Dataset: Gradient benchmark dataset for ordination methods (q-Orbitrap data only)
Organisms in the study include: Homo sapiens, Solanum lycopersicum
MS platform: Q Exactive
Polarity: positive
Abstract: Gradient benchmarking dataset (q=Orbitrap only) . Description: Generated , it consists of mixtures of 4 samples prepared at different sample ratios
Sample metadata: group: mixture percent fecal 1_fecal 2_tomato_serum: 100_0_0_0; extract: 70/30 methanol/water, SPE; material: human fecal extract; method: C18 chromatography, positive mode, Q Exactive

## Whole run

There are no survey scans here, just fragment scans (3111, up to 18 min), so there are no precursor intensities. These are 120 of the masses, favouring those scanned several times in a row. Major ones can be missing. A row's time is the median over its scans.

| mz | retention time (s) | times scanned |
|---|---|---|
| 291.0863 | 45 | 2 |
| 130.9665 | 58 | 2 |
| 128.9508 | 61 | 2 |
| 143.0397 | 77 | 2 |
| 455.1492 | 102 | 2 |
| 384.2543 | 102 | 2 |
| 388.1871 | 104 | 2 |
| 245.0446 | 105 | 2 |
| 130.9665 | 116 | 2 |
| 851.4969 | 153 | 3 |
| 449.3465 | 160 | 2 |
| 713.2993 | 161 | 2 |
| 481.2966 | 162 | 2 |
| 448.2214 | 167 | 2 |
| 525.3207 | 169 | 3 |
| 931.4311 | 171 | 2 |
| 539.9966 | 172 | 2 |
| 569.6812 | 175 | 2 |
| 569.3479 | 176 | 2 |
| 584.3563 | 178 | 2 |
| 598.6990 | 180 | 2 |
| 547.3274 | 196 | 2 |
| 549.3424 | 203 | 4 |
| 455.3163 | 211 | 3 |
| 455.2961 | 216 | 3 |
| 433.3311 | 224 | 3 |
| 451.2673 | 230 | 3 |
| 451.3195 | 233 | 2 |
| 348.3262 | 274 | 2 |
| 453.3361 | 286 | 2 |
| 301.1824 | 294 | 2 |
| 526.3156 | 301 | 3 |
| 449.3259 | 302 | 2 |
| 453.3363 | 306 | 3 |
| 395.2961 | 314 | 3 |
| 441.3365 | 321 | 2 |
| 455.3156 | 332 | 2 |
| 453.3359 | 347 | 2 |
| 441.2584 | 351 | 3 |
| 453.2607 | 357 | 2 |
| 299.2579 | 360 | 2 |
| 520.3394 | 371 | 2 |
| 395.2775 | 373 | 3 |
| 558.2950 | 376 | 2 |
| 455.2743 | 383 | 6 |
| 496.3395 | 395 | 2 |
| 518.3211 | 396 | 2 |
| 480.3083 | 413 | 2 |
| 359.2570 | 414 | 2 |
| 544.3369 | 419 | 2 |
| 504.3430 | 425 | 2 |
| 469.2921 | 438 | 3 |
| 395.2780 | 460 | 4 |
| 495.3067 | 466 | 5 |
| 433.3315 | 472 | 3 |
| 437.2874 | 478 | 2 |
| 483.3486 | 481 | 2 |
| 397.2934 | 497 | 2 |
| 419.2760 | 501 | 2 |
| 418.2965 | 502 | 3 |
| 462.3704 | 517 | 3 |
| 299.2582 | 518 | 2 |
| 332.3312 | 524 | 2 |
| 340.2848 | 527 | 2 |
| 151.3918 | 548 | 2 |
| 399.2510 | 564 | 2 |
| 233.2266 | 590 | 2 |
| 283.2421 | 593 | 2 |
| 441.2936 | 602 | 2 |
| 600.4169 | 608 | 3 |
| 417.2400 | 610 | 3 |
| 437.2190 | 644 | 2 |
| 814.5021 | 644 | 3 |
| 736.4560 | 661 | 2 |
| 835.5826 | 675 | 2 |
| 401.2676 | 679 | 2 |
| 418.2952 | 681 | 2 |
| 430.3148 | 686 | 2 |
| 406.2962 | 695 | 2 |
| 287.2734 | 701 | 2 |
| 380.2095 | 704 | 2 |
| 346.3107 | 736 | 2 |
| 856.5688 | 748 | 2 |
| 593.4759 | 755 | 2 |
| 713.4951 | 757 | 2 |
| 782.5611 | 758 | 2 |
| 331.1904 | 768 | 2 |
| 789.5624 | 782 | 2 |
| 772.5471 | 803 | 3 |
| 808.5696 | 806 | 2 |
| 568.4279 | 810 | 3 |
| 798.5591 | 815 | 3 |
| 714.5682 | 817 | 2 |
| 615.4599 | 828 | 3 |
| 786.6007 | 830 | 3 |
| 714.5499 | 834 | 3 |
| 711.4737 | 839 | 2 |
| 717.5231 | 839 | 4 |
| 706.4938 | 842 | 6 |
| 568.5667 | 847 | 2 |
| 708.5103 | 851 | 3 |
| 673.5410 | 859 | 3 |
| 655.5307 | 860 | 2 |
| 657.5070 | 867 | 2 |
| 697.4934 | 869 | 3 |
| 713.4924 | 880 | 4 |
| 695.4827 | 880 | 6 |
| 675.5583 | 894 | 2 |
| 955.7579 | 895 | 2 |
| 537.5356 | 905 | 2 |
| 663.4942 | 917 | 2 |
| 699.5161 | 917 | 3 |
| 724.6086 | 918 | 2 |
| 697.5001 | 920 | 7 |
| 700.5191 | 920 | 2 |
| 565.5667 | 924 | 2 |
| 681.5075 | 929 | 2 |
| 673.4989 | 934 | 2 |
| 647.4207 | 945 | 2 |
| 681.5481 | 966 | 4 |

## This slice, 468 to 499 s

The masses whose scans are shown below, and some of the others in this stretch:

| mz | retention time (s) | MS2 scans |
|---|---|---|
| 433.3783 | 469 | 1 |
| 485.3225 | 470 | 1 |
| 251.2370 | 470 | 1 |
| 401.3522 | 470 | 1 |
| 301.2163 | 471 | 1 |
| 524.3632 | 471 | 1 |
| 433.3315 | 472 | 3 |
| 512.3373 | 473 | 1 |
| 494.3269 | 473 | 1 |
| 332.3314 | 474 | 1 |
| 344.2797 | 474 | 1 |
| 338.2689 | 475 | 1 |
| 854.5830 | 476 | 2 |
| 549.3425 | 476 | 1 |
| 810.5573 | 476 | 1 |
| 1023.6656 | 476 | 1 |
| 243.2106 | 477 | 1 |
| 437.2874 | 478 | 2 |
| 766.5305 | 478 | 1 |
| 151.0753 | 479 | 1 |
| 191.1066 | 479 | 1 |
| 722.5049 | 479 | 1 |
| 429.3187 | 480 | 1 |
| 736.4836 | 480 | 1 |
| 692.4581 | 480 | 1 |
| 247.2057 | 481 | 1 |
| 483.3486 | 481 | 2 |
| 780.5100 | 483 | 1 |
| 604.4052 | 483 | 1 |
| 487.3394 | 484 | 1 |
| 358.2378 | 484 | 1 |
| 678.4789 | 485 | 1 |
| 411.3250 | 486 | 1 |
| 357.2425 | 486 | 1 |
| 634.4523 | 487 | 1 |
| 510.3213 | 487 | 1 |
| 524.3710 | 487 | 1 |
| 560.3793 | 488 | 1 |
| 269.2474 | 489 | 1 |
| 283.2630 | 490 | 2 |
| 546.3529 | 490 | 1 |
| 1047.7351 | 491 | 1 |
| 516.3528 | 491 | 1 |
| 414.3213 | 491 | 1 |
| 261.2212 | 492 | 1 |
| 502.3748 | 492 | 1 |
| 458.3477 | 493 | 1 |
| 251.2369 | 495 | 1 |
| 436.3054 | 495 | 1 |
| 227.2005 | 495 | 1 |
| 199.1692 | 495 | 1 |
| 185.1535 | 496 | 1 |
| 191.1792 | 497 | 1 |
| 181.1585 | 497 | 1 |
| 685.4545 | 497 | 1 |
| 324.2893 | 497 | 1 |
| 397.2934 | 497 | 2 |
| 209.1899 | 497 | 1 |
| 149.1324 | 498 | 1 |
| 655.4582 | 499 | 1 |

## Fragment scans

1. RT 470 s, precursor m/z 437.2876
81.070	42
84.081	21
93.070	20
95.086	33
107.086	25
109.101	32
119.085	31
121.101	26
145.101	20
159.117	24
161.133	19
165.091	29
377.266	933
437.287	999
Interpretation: Tentative composition C23H42NaO6+.
Peak formulas, by exact mass: m/z 81.070 C6H9+; m/z 377.266 C21H38NaO4+ loss of C2H4O2; m/z 437.287 C23H42NaO6+ (precursor)

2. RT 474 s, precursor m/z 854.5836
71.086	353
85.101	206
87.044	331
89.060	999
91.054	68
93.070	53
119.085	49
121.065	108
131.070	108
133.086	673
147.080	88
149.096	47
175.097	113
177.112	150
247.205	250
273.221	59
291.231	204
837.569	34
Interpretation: [M+NH4]+ of C43H80O15; a weak lead is CCCCCCCCCc1ccc(OCCOCCOCCOCCOCCOCCOCCOCCOCCOCCOCCOCCOCCOCCO)cc1 or something close to it. Class: Phenol ethers.
Candidates for C43H80O15 [M+NH4]+, with the chance of each: 17% CCCCCCCCCc1ccc(OCCOCCOCCOCCOCCOCCOCCOCCOCCOCCOCCOCCOCCOCCO)cc1; 6% CCC(C)CCC(CC)c1ccc(OCCOCCOCCOCCOCCOCCOCCOCCOCCOCCOCCOCCOCCOCCO)cc1; 4% CCCCCCC(C)(C)c1ccc(OCCOCCOCCOCCOCCOCCOCCOCCOCCOCCOCCOCCOCCOCCO)cc1; 73% none of these
Peak formulas, by exact mass: m/z 71.086 C5H11+; m/z 85.101 C6H13+; m/z 87.044 C4H7O2+; m/z 89.060 C4H9O2+; m/z 91.054 C7H7+; m/z 93.070 C7H9+; m/z 119.085 C9H11+; m/z 121.065 C8H9O+; m/z 131.070 C6H11O3+; m/z 147.080 C10H11O+; m/z 149.096 C10H13O+; m/z 175.097 C8H15O4+; m/z 177.112 C8H17O4+; m/z 247.205 C17H27O+; m/z 273.221 C19H29O+; m/z 291.231 C19H31O2+

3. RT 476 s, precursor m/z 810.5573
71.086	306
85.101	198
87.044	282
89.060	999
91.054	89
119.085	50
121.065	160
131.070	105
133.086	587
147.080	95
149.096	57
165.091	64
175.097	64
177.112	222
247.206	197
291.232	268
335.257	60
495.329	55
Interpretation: [M+NH4]+ of C41H76O14; a weak lead is CCCCCCCCCc1ccc(OCCOCCOCCOCCOCCOCCOCCOCCOCCOCCOCCOCCOCCO)cc1 or something close to it.
Candidates for C41H76O14 [M+NH4]+, with the chance of each: 12% CCCCCCCCCc1ccc(OCCOCCOCCOCCOCCOCCOCCOCCOCCOCCOCCOCCOCCO)cc1; 5% CCCCCCC(C)(C)c1ccc(OCCOCCOCCOCCOCCOCCOCCOCCOCCOCCOCCOCCOCCO)cc1; 5% CCC(C)CCC(CC)c1ccc(OCCOCCOCCOCCOCCOCCOCCOCCOCCOCCOCCOCCOCCO)cc1; 3% CCCCCC(C)(CC)c1ccc(OCCOCCOCCOCCOCCOCCOCCOCCOCCOCCOCCOCCOCCO)cc1; 75% none of these
Peak formulas, by exact mass: m/z 71.086 C5H11+; m/z 85.101 C6H13+; m/z 87.044 C4H7O2+; m/z 89.060 C4H9O2+; m/z 91.054 C7H7+; m/z 119.085 C9H11+; m/z 121.065 C8H9O+; m/z 131.070 C6H11O3+; m/z 147.080 C10H11O+; m/z 149.096 C10H13O+; m/z 165.091 C10H13O2+; m/z 175.097 C8H15O4+; m/z 177.112 C8H17O4+; m/z 247.206 C17H27O+; m/z 291.232 C19H31O2+; m/z 335.257 C21H35O3+

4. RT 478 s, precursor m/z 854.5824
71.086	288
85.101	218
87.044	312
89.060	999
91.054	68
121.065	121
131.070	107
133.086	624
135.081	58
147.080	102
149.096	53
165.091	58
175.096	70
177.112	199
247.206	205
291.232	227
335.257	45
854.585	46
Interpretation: [M+NH4]+ of C43H80O15; a weak lead is CCCCCCCCCc1ccc(OCCOCCOCCOCCOCCOCCOCCOCCOCCOCCOCCOCCOCCOCCO)cc1 or something close to it. Class: Phenol ethers.
Candidates for C43H80O15 [M+NH4]+, with the chance of each: 17% CCCCCCCCCc1ccc(OCCOCCOCCOCCOCCOCCOCCOCCOCCOCCOCCOCCOCCOCCO)cc1; 6% CCC(C)CCC(CC)c1ccc(OCCOCCOCCOCCOCCOCCOCCOCCOCCOCCOCCOCCOCCOCCO)cc1; 4% CCCCCCC(C)(C)c1ccc(OCCOCCOCCOCCOCCOCCOCCOCCOCCOCCOCCOCCOCCOCCO)cc1; 73% none of these
Peak formulas, by exact mass: m/z 71.086 C5H11+; m/z 85.101 C6H13+; m/z 87.044 C4H7O2+; m/z 89.060 C4H9O2+; m/z 91.054 C7H7+; m/z 121.065 C8H9O+; m/z 131.070 C6H11O3+; m/z 135.081 C9H11O+; m/z 147.080 C10H11O+; m/z 149.096 C10H13O+; m/z 165.091 C10H13O2+; m/z 175.096 C8H15O4+; m/z 177.112 C8H17O4+; m/z 247.206 C17H27O+; m/z 291.232 C19H31O2+; m/z 335.257 C21H35O3+; m/z 854.585 C43H84NO15+ (precursor)

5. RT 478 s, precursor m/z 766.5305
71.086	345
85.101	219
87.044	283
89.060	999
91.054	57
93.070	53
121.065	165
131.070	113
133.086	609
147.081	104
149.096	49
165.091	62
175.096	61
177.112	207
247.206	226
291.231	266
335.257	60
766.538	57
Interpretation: [M+NH4]+ of C39H72O13; a weak lead is CCCCCCCCCc1ccc(OCCOCCOCCOCCOCCOCCOCCOCCOCCOCCOCCOCCO)cc1 or something close to it.
Candidates for C39H72O13 [M+NH4]+, with the chance of each: 17% CCCCCCCCCc1ccc(OCCOCCOCCOCCOCCOCCOCCOCCOCCOCCOCCOCCO)cc1; 4% CCCCCCC(C)(C)c1ccc(OCCOCCOCCOCCOCCOCCOCCOCCOCCOCCOCCOCCO)cc1; 79% none of these
Peak formulas, by exact mass: m/z 71.086 C5H11+; m/z 85.101 C6H13+; m/z 87.044 C4H7O2+; m/z 89.060 C4H9O2+; m/z 91.054 C7H7+; m/z 93.070 C7H9+; m/z 121.065 C8H9O+; m/z 131.070 C6H11O3+; m/z 147.081 C10H11O+; m/z 149.096 C10H13O+; m/z 165.091 C10H13O2+; m/z 175.096 C8H15O4+; m/z 177.112 C8H17O4+; m/z 247.206 C17H27O+; m/z 291.231 C19H31O2+; m/z 335.257 C21H35O3+; m/z 766.538 C39H76NO13+ (precursor)

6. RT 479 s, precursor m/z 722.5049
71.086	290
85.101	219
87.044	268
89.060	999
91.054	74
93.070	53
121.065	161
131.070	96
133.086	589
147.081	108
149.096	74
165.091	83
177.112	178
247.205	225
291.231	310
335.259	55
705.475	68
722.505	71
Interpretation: [M+NH4]+ of C37H68O12; a weak lead is CCCCCCCCCc1ccc(OCCOCCOCCOCCOCCOCCOCCOCCOCCOCCOCCO)cc1 or something close to it. Class: Phenol ethers.
Candidates for C37H68O12 [M+NH4]+, with the chance of each: 20% CCCCCCCCCc1ccc(OCCOCCOCCOCCOCCOCCOCCOCCOCCOCCOCCO)cc1; 11% CCCCCCC(C)(C)c1ccc(OCCOCCOCCOCCOCCOCCOCCOCCOCCOCCOCCO)cc1; 6% CCC(C)CCC(CC)c1ccc(OCCOCCOCCOCCOCCOCCOCCOCCOCCOCCOCCO)cc1; 63% none of these
Peak formulas, by exact mass: m/z 71.086 C5H11+; m/z 85.101 C6H13+; m/z 87.044 C4H7O2+; m/z 89.060 C4H9O2+; m/z 91.054 C7H7+; m/z 93.070 C7H9+; m/z 121.065 C8H9O+; m/z 131.070 C6H11O3+; m/z 147.081 C10H11O+; m/z 149.096 C10H13O+; m/z 165.091 C10H13O2+; m/z 177.112 C8H17O4+; m/z 247.205 C17H27O+; m/z 291.231 C19H31O2+; m/z 335.259 C21H35O3+; m/z 722.505 C37H72NO12+ (precursor)

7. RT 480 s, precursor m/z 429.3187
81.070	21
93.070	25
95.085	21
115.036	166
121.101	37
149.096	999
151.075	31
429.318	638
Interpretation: C22H46NaO6+; most likely C22H46O6 as [M+Na]+. No structure assigned.
Peak formulas, by exact mass: m/z 115.036 C3H8NaO3+; m/z 149.096 C10H13O+; m/z 429.318 C22H46NaO6+ (precursor)

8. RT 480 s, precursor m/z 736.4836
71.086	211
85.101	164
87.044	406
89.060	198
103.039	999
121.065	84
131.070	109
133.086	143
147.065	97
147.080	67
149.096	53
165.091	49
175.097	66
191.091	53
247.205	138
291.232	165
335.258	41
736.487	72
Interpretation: [M+NH4]+ of C37H66O13; a weak lead is CCCCCCCCCc1ccc(OCCOCCOCCOCCOCCOCCOCCOCCOCCOCCOCC(=O)O)cc1 or something close to it. Class: Phenol ethers.
Candidates for C37H66O13 [M+NH4]+, with the chance of each: 27% CCCCCCCCCc1ccc(OCCOCCOCCOCCOCCOCCOCCOCCOCCOCCOCC(=O)O)cc1; 7% CCC(C)CCC(CC)c1ccc(OCCOCCOCCOCCOCCOCCOCCOCCOCCOCCOCC(=O)O)cc1; 66% none of these
Peak formulas, by exact mass: m/z 71.086 C5H11+; m/z 85.101 C6H13+; m/z 87.044 C4H7O2+; m/z 89.060 C4H9O2+; m/z 103.039 C4H7O3+; m/z 121.065 C8H9O+; m/z 131.070 C6H11O3+; m/z 147.065 C6H11O4+; m/z 147.080 C10H11O+; m/z 149.096 C10H13O+; m/z 165.091 C10H13O2+; m/z 175.097 C8H15O4+; m/z 191.091 C8H15O5+; m/z 247.205 C17H27O+; m/z 291.232 C19H31O2+; m/z 335.258 C21H35O3+; m/z 736.487 C37H70NO13+ (precursor)

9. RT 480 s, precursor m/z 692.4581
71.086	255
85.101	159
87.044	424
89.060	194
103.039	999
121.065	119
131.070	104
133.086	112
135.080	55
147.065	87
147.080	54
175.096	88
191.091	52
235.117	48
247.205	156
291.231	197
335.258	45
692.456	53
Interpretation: [M+NH4]+ of C35H62O12; a weak lead is CCCCCCCCCc1ccc(OCCOCCOCCOCCOCCOCCOCCOCCOCCOCC(=O)O)cc1 or something close to it.
Candidates for C35H62O12 [M+NH4]+, with the chance of each: 14% CCCCCCCCCc1ccc(OCCOCCOCCOCCOCCOCCOCCOCCOCCOCC(=O)O)cc1; 3% CCC(C)CCC(CC)c1ccc(OCCOCCOCCOCCOCCOCCOCCOCCOCCOCC(=O)O)cc1; 83% none of these
Peak formulas, by exact mass: m/z 71.086 C5H11+; m/z 85.101 C6H13+; m/z 87.044 C4H7O2+; m/z 89.060 C4H9O2+; m/z 103.039 C4H7O3+; m/z 121.065 C8H9O+; m/z 131.070 C6H11O3+; m/z 135.080 C9H11O+; m/z 147.065 C6H11O4+; m/z 147.080 C10H11O+; m/z 175.096 C8H15O4+; m/z 191.091 C8H15O5+; m/z 235.117 C10H19O6+; m/z 247.205 C17H27O+; m/z 291.231 C19H31O2+; m/z 335.258 C21H35O3+; m/z 692.456 C35H66NO12+ (precursor)

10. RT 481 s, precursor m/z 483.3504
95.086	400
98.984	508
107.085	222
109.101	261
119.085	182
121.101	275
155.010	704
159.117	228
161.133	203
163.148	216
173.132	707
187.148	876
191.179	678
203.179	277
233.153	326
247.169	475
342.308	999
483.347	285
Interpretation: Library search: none. No formula scored well. Small ions: 173.132 C13H17+, 163.148 C12H19+, 161.133 C12H17+, 159.117 C12H15+, 119.085 C9H11+, 109.101 C8H13+, 107.085 C8H11+, 95.086 C7H11+.

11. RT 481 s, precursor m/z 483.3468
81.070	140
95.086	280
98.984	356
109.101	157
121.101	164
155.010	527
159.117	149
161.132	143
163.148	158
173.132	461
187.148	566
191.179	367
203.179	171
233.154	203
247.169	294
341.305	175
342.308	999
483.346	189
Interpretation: Composition C31H47O4+; not identified further.
Peak formulas, by exact mass: m/z 81.070 C6H9+; m/z 95.086 C7H11+; m/z 109.101 C8H13+; m/z 159.117 C12H15+; m/z 161.132 C12H17+; m/z 163.148 C12H19+; m/z 173.132 C13H17+; m/z 187.148 C14H19+; m/z 191.179 C14H23+; m/z 203.179 C15H23+; m/z 233.154 C15H21O2+; m/z 247.169 C16H23O2+; m/z 341.305 C21H41O3+; m/z 483.346 C31H47O4+ (precursor)

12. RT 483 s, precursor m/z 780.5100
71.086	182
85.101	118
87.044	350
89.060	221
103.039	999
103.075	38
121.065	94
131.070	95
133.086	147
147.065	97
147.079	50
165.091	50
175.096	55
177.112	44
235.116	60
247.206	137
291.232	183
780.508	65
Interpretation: [M+NH4]+ of C39H70O14; a weak lead is CCCCCCCCCc1ccc(OCCOCCOCCOCCOCCOCCOCCOCCOCCOCCOCCOCC(=O)O)cc1 or something close to it. Class: Phenol ethers.
Candidates for C39H70O14 [M+NH4]+, with the chance of each: 25% CCCCCCCCCc1ccc(OCCOCCOCCOCCOCCOCCOCCOCCOCCOCCOCCOCC(=O)O)cc1; 6% CCC(C)CCC(CC)c1ccc(OCCOCCOCCOCCOCCOCCOCCOCCOCCOCCOCCOCC(=O)O)cc1; 69% none of these
Peak formulas, by exact mass: m/z 71.086 C5H11+; m/z 85.101 C6H13+; m/z 87.044 C4H7O2+; m/z 89.060 C4H9O2+; m/z 103.039 C4H7O3+; m/z 121.065 C8H9O+; m/z 131.070 C6H11O3+; m/z 147.065 C6H11O4+; m/z 165.091 C10H13O2+; m/z 175.096 C8H15O4+; m/z 177.112 C8H17O4+; m/z 247.206 C17H27O+; m/z 291.232 C19H31O2+; m/z 780.508 C39H74NO14+ (precursor)

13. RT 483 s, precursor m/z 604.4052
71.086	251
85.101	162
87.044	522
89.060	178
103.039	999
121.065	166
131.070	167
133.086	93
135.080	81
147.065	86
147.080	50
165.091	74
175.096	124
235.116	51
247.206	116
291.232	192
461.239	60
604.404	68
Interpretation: [M+NH4]+ of C31H54O10; a weak lead is CCCCCCCCCc1ccc(OCCOCCOCCOCCOCCOCCOCCOCC(=O)O)cc1 or something close to it. Class: Phenol ethers.
Candidates for C31H54O10 [M+NH4]+, with the chance of each: 23% CCCCCCCCCc1ccc(OCCOCCOCCOCCOCCOCCOCCOCC(=O)O)cc1; 5% CCC(C)CCC(CC)c1ccc(OCCOCCOCCOCCOCCOCCOCCOCC(=O)O)cc1; 3% CCCCCCC(C)(C)c1ccc(OCCOCCOCCOCCOCCOCCOCCOCC(=O)O)cc1 (in silico); 69% none of these
Peak formulas, by exact mass: m/z 71.086 C5H11+; m/z 85.101 C6H13+; m/z 87.044 C4H7O2+; m/z 89.060 C4H9O2+; m/z 103.039 C4H7O3+; m/z 121.065 C8H9O+; m/z 131.070 C6H11O3+; m/z 135.080 C9H11O+; m/z 147.065 C6H11O4+; m/z 147.080 C10H11O+; m/z 165.091 C10H13O2+; m/z 175.096 C8H15O4+; m/z 247.206 C17H27O+; m/z 291.232 C19H31O2+; m/z 461.239 C22H37O10+; m/z 604.404 C31H58NO10+ (precursor)

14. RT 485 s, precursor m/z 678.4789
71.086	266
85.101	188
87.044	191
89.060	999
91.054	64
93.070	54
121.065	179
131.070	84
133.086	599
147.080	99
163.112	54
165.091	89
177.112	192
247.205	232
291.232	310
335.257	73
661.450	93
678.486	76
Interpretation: [M+NH4]+ of C35H64O11; a weak lead is CCCCCCCCCc1ccc(OCCOCCOCCOCCOCCOCCOCCOCCOCCOCCO)cc1 or something close to it. Class: Phenol ethers.
Candidates for C35H64O11 [M+NH4]+, with the chance of each: 9% CCCCCCCCCc1ccc(OCCOCCOCCOCCOCCOCCOCCOCCOCCOCCO)cc1; 9% CCCCCCC(C)(C)c1ccc(OCCOCCOCCOCCOCCOCCOCCOCCOCCOCCO)cc1; 6% CC(C)CC(C)CC(C)c1ccc(OCCOCCOCCOCCOCCOCCOCCOCCOCCOCCO)cc1; 76% none of these
Peak formulas, by exact mass: m/z 71.086 C5H11+; m/z 85.101 C6H13+; m/z 87.044 C4H7O2+; m/z 89.060 C4H9O2+; m/z 91.054 C7H7+; m/z 93.070 C7H9+; m/z 121.065 C8H9O+; m/z 131.070 C6H11O3+; m/z 147.080 C10H11O+; m/z 163.112 C11H15O+; m/z 165.091 C10H13O2+; m/z 177.112 C8H17O4+; m/z 247.205 C17H27O+; m/z 291.232 C19H31O2+; m/z 335.257 C21H35O3+; m/z 661.450 C35H65O11+ loss of NH3; m/z 678.486 C35H68NO11+ (precursor)

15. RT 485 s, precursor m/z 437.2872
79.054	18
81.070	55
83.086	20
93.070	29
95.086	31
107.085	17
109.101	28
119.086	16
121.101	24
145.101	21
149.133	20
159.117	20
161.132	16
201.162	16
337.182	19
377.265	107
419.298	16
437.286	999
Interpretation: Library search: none. Ranked ion formulas (unconfirmed): C23H42NaO6+ 0.11. Losses from the precursor: C2H4O2 to 377.265. Small ions: 161.132 C12H17+, 159.117 C12H15+, 149.133 C11H17+, 145.101 C11H13+, 119.086 C9H11+, 109.101 C8H13+, 107.085 C8H11+, 95.086 C7H11+, 93.070 C7H9+, 83.086 C6H11+, 81.070 C6H9+, 79.054 C6H7+.

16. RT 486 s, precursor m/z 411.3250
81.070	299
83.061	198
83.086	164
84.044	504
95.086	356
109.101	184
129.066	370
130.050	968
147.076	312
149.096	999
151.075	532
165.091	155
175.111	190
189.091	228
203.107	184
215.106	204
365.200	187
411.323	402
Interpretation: Tentative composition C28H43O2+. The call may need more than this one scan.
Peak formulas, by exact mass: m/z 81.070 C6H9+; m/z 83.086 C6H11+; m/z 95.086 C7H11+; m/z 109.101 C8H13+; m/z 149.096 C10H13O+; m/z 151.075 C9H11O2+; m/z 165.091 C10H13O2+; m/z 175.111 C12H15O+; m/z 189.091 C12H13O2+; m/z 203.107 C13H15O2+; m/z 215.106 C14H15O2+; m/z 411.323 C28H43O2+ (precursor)

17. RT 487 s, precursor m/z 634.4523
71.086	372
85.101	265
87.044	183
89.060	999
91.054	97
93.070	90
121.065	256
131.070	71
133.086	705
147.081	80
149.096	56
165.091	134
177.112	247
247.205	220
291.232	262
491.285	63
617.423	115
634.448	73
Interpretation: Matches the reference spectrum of Nonoxynol-9. Formula C33H60O10, ion [M+NH4]+, structure CCCCCCCCCc1ccc(OCCOCCOCCOCCOCCOCCOCCOCCOCCO)cc1. (Phenol ethers).
Peak formulas, by exact mass: m/z 71.086 C5H11+ (*CCCCC); m/z 85.101 C6H13+ (*CCCCCC); m/z 87.044 C4H7O2+; m/z 89.060 C4H9O2+ (*CCOCCO); m/z 91.054 C7H7+ benzyl/tropylium; m/z 93.070 C7H9+; m/z 121.065 C8H9O+; m/z 131.070 C6H11O3+; m/z 147.081 C10H11O+; m/z 149.096 C10H13O+; m/z 165.091 C10H13O2+; m/z 177.112 C8H17O4+ (*CCOCCOCCOCCO); m/z 247.205 C17H27O+ (*CCOc1ccc(CCCCCCCCC)cc1); m/z 291.232 C19H31O2+ (*CCOCCOc1ccc(CCCCCCCCC)cc1); m/z 491.285 C24H43O10+ (*c1ccc(OCCOCCOCCOCCOCCOCCOCCOCCOCCO)cc1); m/z 634.448 C33H64NO10+ (precursor)

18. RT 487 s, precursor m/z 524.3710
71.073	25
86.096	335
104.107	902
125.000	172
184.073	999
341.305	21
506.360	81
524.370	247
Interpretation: Level 3: LPC 18:0 | C26H54NO7P | [M+H]+.
Peak formulas, by exact mass: m/z 86.096 C5H12N+; m/z 104.107 C5H14NO+; m/z 125.000 C2H6O4P+; m/z 184.073 C5H15NO4P+; m/z 506.360 C26H53NO6P+ loss of H2O; m/z 524.370 C26H55NO7P+ (precursor)

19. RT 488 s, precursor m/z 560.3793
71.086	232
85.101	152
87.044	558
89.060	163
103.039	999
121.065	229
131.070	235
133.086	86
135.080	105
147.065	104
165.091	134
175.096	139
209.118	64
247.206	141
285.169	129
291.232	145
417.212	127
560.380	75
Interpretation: [M+NH4]+ of C29H50O9; a weak lead is CCCCCCCCCc1ccc(OCCOCCOCCOCCOCCOCCOCC(=O)O)cc1 or something close to it.
Candidates for C29H50O9 [M+NH4]+, with the chance of each: 19% CCCCCCCCCc1ccc(OCCOCCOCCOCCOCCOCCOCC(=O)O)cc1; 8% CCC(C)CCC(CC)c1ccc(OCCOCCOCCOCCOCCOCCOCC(=O)O)cc1; 73% none of these
Peak formulas, by exact mass: m/z 71.086 C5H11+; m/z 85.101 C6H13+; m/z 87.044 C4H7O2+; m/z 89.060 C4H9O2+; m/z 103.039 C4H7O3+; m/z 121.065 C8H9O+; m/z 131.070 C6H11O3+; m/z 135.080 C9H11O+; m/z 147.065 C6H11O4+; m/z 165.091 C10H13O2+; m/z 175.096 C8H15O4+; m/z 209.118 C12H17O3+; m/z 247.206 C17H27O+; m/z 285.169 C15H25O5+; m/z 291.232 C19H31O2+; m/z 417.212 C20H33O9+; m/z 560.380 C29H54NO9+ (precursor)

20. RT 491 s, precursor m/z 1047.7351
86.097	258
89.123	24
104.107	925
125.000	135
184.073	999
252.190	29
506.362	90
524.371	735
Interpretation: Elutes with scan 18, and the two masses fit one molecule, C26H54NO7P, as [M+H]+ there and [2M+H]+ here. The ion is then C52H109N2O14P2+.
Peak formulas, by exact mass: m/z 86.097 C5H12N+; m/z 104.107 C5H14NO+; m/z 125.000 C2H6O4P+; m/z 184.073 C5H15NO4P+; m/z 506.362 C33H48NO3+

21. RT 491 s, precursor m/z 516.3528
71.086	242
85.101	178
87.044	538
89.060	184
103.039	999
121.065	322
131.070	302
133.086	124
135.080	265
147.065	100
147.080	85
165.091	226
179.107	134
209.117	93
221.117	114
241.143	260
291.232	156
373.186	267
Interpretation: Composition C27H50NO8+; not identified further.
Peak formulas, by exact mass: m/z 71.086 C5H11+; m/z 85.101 C6H13+; m/z 87.044 C4H7O2+; m/z 103.039 C4H7O3+; m/z 121.065 C8H9O+; m/z 131.070 C6H11O3+; m/z 135.080 C9H11O+; m/z 147.065 C6H11O4+; m/z 147.080 C10H11O+; m/z 165.091 C10H13O2+; m/z 179.107 C11H15O2+; m/z 209.117 C12H17O3+; m/z 221.117 C13H17O3+; m/z 241.143 C13H21O4+; m/z 291.232 C19H31O2+; m/z 373.186 C18H29O8+

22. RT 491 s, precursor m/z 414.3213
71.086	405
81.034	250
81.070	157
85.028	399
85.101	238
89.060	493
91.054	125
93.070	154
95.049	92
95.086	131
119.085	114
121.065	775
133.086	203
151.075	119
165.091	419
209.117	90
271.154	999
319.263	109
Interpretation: C23H44NO5+; most likely C23H40O5 as [M+NH4]+. No structure assigned.
Peak formulas, by exact mass: m/z 71.086 C5H11+; m/z 81.034 C5H5O+; m/z 81.070 C6H9+; m/z 85.028 C4H5O2+; m/z 85.101 C6H13+; m/z 91.054 C7H7+; m/z 93.070 C7H9+; m/z 95.049 C6H7O+; m/z 95.086 C7H11+; m/z 119.085 C9H11+; m/z 121.065 C8H9O+; m/z 151.075 C9H11O2+; m/z 165.091 C10H13O2+; m/z 209.117 C12H17O3+; m/z 271.154 C14H23O5+; m/z 319.263 C21H35O2+

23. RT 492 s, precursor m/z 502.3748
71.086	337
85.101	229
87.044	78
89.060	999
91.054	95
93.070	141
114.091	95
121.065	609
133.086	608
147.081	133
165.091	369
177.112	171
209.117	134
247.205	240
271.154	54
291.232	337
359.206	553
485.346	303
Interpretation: C27H52NO7+; most likely C27H48O7 as [M+NH4]+. No structure assigned. Class: Benzene and substituted derivatives.
Candidates for C27H48O7 [M+NH4]+, with the chance of each: 21% CCCCCCC(C)(C)c1ccc(OCCOCCOCCOCCOCCOCCO)cc1; 14% CCCCCCCCCc1ccc(OCCOCCOCCOCCOCCOCCO)cc1; 65% none of these
Peak formulas, by exact mass: m/z 71.086 C5H11+; m/z 85.101 C6H13+; m/z 87.044 C4H7O2+; m/z 91.054 C7H7+; m/z 93.070 C7H9+; m/z 121.065 C8H9O+; m/z 147.081 C10H11O+; m/z 165.091 C10H13O2+; m/z 209.117 C12H17O3+; m/z 247.205 C17H27O+; m/z 271.154 C14H23O5+; m/z 359.206 C18H31O7+; m/z 485.346 C27H49O7+ loss of NH3

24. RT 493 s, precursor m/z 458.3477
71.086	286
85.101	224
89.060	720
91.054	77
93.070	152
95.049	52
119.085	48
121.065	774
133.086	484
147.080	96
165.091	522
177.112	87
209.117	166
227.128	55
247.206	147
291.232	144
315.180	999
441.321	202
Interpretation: C25H48NO6+; most likely C25H44O6 as [M+NH4]+. No structure assigned. Class: Benzene and substituted derivatives.
Candidates for C25H44O6 [M+NH4]+, with the chance of each: 28% CCCCCCC(C)(C)c1ccc(OCCOCCOCCOCCOCCO)cc1; 14% CCCCCCCCCc1ccc(OCCOCCOCCOCCOCCO)cc1; 58% none of these
Peak formulas, by exact mass: m/z 71.086 C5H11+; m/z 85.101 C6H13+; m/z 91.054 C7H7+; m/z 93.070 C7H9+; m/z 95.049 C6H7O+; m/z 119.085 C9H11+; m/z 121.065 C8H9O+; m/z 147.080 C10H11O+; m/z 165.091 C10H13O2+; m/z 209.117 C12H17O3+; m/z 227.128 C12H19O4+; m/z 247.206 C17H27O+; m/z 315.180 C16H27O6+; m/z 441.321 C25H45O6+ loss of NH3

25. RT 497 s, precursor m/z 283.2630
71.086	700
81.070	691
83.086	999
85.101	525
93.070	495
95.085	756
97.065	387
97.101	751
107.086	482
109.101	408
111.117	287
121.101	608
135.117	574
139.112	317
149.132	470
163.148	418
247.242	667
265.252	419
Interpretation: Composition C18H35O2+; not identified further.
Peak formulas, by exact mass: m/z 71.086 C5H11+; m/z 81.070 C6H9+; m/z 83.086 C6H11+; m/z 85.101 C6H13+; m/z 93.070 C7H9+; m/z 95.085 C7H11+; m/z 97.065 C6H9O+; m/z 97.101 C7H13+; m/z 107.086 C8H11+; m/z 109.101 C8H13+; m/z 111.117 C8H15+; m/z 139.112 C9H15O+; m/z 149.132 C11H17+; m/z 247.242 C18H31+ loss of 2 H2O; m/z 265.252 C18H33O+ loss of H2O

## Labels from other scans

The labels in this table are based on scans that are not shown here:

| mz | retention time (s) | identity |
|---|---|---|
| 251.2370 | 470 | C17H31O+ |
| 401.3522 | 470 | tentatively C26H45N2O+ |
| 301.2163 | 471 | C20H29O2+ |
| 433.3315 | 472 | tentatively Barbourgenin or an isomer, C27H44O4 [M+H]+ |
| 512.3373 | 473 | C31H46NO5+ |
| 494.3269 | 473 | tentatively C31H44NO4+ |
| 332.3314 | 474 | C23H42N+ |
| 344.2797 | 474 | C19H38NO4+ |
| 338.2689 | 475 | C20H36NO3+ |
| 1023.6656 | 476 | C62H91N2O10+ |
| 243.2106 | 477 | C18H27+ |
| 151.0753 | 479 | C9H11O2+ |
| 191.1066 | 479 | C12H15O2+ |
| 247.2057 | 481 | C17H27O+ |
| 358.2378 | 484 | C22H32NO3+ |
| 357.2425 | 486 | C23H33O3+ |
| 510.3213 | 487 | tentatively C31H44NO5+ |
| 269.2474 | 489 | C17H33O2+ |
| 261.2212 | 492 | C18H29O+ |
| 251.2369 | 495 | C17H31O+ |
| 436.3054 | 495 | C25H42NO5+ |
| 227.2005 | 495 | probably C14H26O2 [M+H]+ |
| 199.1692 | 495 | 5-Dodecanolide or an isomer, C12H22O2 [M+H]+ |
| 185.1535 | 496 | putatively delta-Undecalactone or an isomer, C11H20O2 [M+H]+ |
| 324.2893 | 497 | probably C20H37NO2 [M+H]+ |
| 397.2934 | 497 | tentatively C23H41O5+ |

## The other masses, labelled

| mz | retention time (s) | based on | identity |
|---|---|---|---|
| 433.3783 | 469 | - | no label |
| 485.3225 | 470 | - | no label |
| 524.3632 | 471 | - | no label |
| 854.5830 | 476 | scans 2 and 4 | tentatively CCCCCCCCCc1ccc(OCCOCCOCCOCCOCCOCCOCCOCCOCCOCCOCCOCCOCCOCCO)cc1 or an isomer, C43H80O15 [M+NH4]+, usually a lab contaminant |
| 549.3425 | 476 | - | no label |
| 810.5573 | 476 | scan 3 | tentatively CCCCCCCCCc1ccc(OCCOCCOCCOCCOCCOCCOCCOCCOCCOCCOCCOCCOCCO)cc1 or an isomer, C41H76O14 [M+NH4]+, usually a lab contaminant |
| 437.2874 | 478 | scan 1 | tentatively C23H42NaO6+ |
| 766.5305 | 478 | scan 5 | tentatively CCCCCCCCCc1ccc(OCCOCCOCCOCCOCCOCCOCCOCCOCCOCCOCCOCCO)cc1 or an isomer, C39H72O13 [M+NH4]+, usually a lab contaminant |
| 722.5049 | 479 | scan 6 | tentatively CCCCCCCCCc1ccc(OCCOCCOCCOCCOCCOCCOCCOCCOCCOCCOCCO)cc1 or an isomer, C37H68O12 [M+NH4]+, usually a lab contaminant |
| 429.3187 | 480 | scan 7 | probably C22H46O6 [M+Na]+ |
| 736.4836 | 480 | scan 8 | tentatively CCCCCCCCCc1ccc(OCCOCCOCCOCCOCCOCCOCCOCCOCCOCCOCC(=O)O)cc1 or an isomer, C37H66O13 [M+NH4]+, usually a lab contaminant |
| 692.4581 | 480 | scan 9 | tentatively CCCCCCCCCc1ccc(OCCOCCOCCOCCOCCOCCOCCOCCOCCOCC(=O)O)cc1 or an isomer, C35H62O12 [M+NH4]+, usually a lab contaminant |
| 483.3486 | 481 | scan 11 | C31H47O4+ |
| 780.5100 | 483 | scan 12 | tentatively CCCCCCCCCc1ccc(OCCOCCOCCOCCOCCOCCOCCOCCOCCOCCOCCOCC(=O)O)cc1 or an isomer, C39H70O14 [M+NH4]+, usually a lab contaminant |
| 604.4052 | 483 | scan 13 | tentatively CCCCCCCCCc1ccc(OCCOCCOCCOCCOCCOCCOCCOCC(=O)O)cc1 or an isomer, C31H54O10 [M+NH4]+, usually a lab contaminant |
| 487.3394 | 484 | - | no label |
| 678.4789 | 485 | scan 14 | tentatively CCCCCCCCCc1ccc(OCCOCCOCCOCCOCCOCCOCCOCCOCCOCCO)cc1 or an isomer, C35H64O11 [M+NH4]+, usually a lab contaminant |
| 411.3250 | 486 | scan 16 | tentatively C28H43O2+ |
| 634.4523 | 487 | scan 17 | putatively Nonoxynol-9, C33H60O10 [M+NH4]+, usually a lab contaminant |
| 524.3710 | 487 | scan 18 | LPC 18:0, C26H54NO7P [M+H]+ |
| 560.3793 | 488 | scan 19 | tentatively CCCCCCCCCc1ccc(OCCOCCOCCOCCOCCOCCOCC(=O)O)cc1 or an isomer, C29H50O9 [M+NH4]+, usually a lab contaminant |
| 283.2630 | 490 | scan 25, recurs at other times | C18H35O2+ (perhaps background, or a peak's tail) |
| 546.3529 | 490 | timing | probably [M+Na]+ of the molecule that gives 524.3710 (LPC 18:0) |
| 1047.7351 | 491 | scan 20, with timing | probably [2M+H]+ of the molecule that gives 524.3710 (LPC 18:0) |
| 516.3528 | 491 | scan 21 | C27H50NO8+ |
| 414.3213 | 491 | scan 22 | probably C23H40O5 [M+NH4]+ |
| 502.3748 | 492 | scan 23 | probably C27H48O7 [M+NH4]+ |
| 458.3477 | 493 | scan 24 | probably C25H44O6 [M+NH4]+ |
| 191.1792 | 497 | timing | probably [M+H-2H2O]+ of the molecule that gives 227.2005 (C14H26O2) |
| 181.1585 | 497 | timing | probably [M+H-H2O]+ of the molecule that gives 199.1692 (5-Dodecanolide or an isomer) |
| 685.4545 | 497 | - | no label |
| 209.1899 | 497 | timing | probably [M+H-H2O]+ of the molecule that gives 227.2005 (C14H26O2) |
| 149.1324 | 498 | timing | probably [M+H-2H2O]+ of the molecule that gives 185.1535 (putatively delta-Undecalactone or an isomer) |
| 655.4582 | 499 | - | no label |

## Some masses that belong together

- At 487 s, 3 masses probably come from one molecule, LPC 18:0 (C26H54NO7P): 524.3710 [M+H]+, 546.3529 [M+Na]+ and 1047.7351 [2M+H]+.
- At 495 s, 3 masses probably come from one molecule, C14H26O2: 227.2005 [M+H]+, 209.1899 [M+H-H2O]+ and 191.1792 [M+H-2H2O]+.
- At 495 s, 2 masses probably come from one molecule, 5-Dodecanolide or an isomer (C12H22O2): 199.1692 [M+H]+ and 181.1585 [M+H-H2O]+.
- At 496 s, 2 masses probably come from one molecule, putatively delta-Undecalactone or an isomer (C11H20O2): 185.1535 [M+H]+ and 149.1324 [M+H-2H2O]+.